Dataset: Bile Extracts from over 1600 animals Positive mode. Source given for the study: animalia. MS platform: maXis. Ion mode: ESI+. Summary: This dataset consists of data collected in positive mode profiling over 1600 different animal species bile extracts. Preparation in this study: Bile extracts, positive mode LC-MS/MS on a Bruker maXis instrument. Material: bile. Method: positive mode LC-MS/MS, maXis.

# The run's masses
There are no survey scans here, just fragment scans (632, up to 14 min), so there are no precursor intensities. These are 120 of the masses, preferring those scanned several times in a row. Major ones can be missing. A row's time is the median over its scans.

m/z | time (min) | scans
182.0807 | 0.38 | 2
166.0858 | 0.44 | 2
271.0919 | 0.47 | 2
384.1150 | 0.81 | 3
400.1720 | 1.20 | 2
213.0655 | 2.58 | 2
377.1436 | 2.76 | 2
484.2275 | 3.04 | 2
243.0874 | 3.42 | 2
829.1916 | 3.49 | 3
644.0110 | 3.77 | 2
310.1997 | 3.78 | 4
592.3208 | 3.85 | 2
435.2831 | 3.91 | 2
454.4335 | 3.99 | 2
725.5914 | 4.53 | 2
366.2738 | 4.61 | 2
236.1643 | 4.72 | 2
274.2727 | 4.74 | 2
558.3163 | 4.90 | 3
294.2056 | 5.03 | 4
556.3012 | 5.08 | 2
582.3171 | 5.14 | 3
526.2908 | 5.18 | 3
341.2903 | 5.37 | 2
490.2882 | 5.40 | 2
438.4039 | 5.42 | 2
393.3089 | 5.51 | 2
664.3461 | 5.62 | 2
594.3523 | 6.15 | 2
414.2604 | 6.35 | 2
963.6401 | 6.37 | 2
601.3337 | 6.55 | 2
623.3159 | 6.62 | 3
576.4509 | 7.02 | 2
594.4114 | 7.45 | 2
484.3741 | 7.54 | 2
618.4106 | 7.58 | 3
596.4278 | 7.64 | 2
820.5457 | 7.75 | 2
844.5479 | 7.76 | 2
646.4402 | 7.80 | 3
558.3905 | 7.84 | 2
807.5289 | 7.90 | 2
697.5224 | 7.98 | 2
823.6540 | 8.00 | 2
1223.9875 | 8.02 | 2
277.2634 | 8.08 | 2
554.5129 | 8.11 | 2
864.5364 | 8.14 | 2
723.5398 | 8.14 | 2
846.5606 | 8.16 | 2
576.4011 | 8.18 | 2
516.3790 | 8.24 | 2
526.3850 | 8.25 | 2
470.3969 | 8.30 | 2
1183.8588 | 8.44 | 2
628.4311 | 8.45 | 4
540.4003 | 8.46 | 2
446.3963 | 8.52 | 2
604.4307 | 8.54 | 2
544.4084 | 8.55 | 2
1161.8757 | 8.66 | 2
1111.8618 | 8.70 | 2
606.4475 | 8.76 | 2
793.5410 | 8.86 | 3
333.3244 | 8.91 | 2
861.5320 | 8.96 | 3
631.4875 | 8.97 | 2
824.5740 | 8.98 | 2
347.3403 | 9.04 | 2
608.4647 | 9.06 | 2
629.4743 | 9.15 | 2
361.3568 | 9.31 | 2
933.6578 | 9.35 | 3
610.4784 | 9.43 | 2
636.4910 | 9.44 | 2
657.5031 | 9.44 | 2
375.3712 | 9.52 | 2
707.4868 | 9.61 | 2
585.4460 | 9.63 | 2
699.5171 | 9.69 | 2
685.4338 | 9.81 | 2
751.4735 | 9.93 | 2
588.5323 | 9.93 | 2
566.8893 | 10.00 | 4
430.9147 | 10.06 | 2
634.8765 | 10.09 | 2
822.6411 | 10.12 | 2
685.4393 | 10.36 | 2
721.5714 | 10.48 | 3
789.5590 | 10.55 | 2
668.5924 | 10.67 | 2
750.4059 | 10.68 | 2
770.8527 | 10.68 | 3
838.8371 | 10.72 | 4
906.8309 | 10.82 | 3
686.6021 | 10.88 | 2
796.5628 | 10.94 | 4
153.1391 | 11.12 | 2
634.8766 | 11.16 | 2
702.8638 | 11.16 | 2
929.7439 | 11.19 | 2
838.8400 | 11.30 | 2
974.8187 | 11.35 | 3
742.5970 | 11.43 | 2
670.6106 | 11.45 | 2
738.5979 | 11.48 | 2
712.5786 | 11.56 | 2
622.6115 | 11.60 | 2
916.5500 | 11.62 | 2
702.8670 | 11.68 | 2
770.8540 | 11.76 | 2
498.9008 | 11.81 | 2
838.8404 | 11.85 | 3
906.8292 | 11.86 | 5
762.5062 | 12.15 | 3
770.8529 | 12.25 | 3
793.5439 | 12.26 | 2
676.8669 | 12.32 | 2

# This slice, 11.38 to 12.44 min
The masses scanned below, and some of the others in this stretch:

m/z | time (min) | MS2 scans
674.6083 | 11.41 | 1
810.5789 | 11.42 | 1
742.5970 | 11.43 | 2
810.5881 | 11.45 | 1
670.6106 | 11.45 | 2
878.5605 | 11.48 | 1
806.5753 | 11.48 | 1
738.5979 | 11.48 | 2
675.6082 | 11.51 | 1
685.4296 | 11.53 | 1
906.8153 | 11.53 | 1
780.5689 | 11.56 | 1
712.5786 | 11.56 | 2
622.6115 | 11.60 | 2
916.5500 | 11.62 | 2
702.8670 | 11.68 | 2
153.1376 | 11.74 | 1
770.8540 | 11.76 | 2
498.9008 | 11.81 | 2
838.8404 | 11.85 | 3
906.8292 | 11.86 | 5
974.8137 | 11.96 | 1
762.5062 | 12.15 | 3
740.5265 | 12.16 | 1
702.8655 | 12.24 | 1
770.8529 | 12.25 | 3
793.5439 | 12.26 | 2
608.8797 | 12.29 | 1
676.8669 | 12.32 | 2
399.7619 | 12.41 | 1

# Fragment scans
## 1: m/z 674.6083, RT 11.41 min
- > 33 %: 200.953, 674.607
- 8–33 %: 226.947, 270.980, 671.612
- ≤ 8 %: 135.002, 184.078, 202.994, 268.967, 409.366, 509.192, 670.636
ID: Likely inorganic or metal-containing ion. This scan alone may not settle the call. (p = 0.78)

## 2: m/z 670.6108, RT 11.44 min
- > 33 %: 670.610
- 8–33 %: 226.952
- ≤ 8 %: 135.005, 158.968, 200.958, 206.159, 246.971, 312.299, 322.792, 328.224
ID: Likely inorganic or metal-containing ion. This scan alone may not settle the call. (p = 0.78)

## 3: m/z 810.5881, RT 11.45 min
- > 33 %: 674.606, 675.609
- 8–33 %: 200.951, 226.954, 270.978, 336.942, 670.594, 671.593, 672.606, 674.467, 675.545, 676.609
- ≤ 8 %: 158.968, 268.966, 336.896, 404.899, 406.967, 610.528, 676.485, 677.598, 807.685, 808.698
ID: Ion formula probably C44H86NNaO8P+. This scan alone may not settle the call. (p = 0.57).
Fragment ions:
  671.593 C42H80NaO4+
  672.606 C40H83NO4P+
  674.467 C34H70NNaO8P+

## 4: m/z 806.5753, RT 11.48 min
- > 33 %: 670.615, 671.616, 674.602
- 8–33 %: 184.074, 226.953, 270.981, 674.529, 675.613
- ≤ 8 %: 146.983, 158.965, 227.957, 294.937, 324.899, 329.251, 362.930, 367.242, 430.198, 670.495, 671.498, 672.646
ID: A weak lead: PC 38:6, C46H80NO8P, [M+H]+. This scan alone may not settle the call. (p = 0.65).
Fragment ions:
  670.495 C41H69NO4P+
  670.615 C44H80NO3+
  674.529 C41H73NO4P+

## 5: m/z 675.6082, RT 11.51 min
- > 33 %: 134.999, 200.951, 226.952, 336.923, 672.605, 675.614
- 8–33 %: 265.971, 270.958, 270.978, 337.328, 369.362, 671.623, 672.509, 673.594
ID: Likely inorganic or metal-containing ion. (p = 0.80)

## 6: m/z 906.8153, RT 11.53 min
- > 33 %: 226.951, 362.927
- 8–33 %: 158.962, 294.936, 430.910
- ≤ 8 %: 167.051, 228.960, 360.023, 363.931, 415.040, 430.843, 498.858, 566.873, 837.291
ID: Likely salt cluster ion: C13H13O26Na14+. (p = 0.90)

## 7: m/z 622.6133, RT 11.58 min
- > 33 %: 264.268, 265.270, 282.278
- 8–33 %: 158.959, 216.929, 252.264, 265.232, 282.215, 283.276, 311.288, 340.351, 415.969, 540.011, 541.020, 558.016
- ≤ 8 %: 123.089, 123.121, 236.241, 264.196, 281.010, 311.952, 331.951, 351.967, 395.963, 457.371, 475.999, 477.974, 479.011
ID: Level 3: Cer 18:1;O2/22:0 | C40H79NO3 | [M+H]+.
Fragment ions:
  264.268 C18H34N+
  282.278 C18H36NO+

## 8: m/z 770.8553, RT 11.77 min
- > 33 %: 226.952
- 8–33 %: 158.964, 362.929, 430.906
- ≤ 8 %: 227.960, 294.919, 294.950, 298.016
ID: Likely salt cluster ion. (p = 0.90)

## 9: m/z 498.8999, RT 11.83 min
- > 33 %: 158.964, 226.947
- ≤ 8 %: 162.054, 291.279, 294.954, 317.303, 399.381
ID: Likely salt cluster ion. (p = 0.80)

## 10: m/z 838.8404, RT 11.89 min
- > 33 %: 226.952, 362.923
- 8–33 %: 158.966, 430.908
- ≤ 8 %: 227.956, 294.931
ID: Likely salt cluster ion. (p = 0.89)

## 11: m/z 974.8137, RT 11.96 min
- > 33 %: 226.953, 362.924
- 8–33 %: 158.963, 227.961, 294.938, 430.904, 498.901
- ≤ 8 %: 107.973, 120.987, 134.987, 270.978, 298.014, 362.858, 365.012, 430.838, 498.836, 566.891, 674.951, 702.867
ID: Ion formula probably C63H108NO6+. This scan alone may not settle the call. Some main peaks are unassigned, so the spectrum may be mixed.

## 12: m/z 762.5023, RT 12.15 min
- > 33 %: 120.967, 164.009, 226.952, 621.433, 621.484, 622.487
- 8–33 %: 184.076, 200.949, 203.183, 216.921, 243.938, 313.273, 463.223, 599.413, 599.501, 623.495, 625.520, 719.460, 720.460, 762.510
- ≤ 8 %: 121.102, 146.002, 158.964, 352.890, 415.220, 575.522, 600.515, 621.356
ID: Ion formula probably C41H74NNaO8P+. (p = 0.79). Class: Glycerophospholipids.
Fragment ions:
  121.102 C9H13+
  146.002 C4H5NO3P+
  164.009 C2H8NNaO4P+
  313.273 C19H37O3+
  463.223 C23H37NaO6P+
  621.356 C32H55NaO8P+
  621.484 C39H66NaO4+
  622.487 C40H64NO4+
  625.520 C39H70NaO4+
  719.460 C39H69NaO8P+ loss of C2H5N
  720.460 C38H68NNaO8P+ loss of C3H6
  762.510 C41H74NNaO8P+ precursor

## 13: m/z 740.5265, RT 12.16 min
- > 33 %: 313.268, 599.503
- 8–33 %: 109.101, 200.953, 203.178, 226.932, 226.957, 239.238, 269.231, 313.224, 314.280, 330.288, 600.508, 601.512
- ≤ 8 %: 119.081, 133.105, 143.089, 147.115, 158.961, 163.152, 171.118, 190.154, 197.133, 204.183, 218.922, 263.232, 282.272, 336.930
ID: Ion formula probably C41H75NO8P+. (p = 0.80).
Fragment ions:
  109.101 C8H13+
  171.118 C13H15+
  197.133 C15H17+
  203.178 C15H23+
  239.238 C16H31O+
  599.503 C39H67O4+

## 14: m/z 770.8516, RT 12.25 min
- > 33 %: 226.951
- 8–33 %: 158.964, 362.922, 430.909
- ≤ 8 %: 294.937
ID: Likely salt cluster ion. This scan alone may not settle the call. (p = 0.88)

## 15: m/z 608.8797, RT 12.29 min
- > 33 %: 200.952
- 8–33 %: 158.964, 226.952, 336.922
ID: Likely inorganic or metal-containing ion. (p = 0.80)

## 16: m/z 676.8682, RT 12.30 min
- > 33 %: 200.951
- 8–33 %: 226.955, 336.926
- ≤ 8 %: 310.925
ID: Likely inorganic or metal-containing ion. (p = 0.80)

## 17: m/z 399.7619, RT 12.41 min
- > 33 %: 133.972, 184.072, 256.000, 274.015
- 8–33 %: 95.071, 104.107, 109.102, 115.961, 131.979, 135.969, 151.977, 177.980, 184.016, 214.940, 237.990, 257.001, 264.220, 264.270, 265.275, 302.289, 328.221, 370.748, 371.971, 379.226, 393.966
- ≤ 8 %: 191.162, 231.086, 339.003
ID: Small ions: 109.102 C8H13+, 104.107 C5H14NO+.

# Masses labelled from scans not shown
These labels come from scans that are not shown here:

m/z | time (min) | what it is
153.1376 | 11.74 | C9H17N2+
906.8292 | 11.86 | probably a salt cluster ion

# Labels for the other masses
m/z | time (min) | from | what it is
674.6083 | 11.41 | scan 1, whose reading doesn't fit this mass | unassigned
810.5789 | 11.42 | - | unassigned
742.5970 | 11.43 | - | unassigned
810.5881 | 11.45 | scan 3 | tentatively C44H86NNaO8P+
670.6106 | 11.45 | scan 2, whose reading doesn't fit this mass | unassigned
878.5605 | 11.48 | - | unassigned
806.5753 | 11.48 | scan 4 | tentatively PC 38:6, C46H80NO8P [M+H]+
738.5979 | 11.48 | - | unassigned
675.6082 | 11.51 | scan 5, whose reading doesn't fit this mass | unassigned
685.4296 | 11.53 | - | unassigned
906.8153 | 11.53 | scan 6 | probably a salt cluster ion
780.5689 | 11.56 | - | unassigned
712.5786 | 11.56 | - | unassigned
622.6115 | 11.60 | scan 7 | Cer 18:1;O2/22:0, C40H79NO3 [M+H]+
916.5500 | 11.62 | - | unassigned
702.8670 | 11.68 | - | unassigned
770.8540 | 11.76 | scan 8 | probably a salt cluster ion
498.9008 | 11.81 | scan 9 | probably a salt cluster ion
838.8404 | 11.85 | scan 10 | probably a salt cluster ion
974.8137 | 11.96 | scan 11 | tentatively C63H108NO6+ (the spectrum may be mixed)
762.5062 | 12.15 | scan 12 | tentatively C41H74NNaO8P+
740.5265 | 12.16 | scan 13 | tentatively C41H75NO8P+
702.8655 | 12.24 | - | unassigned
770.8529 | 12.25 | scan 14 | probably a salt cluster ion
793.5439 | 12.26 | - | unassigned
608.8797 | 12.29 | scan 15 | probably an inorganic or metal-containing ion
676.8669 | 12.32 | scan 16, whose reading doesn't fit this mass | unassigned
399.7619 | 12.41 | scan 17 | unassigned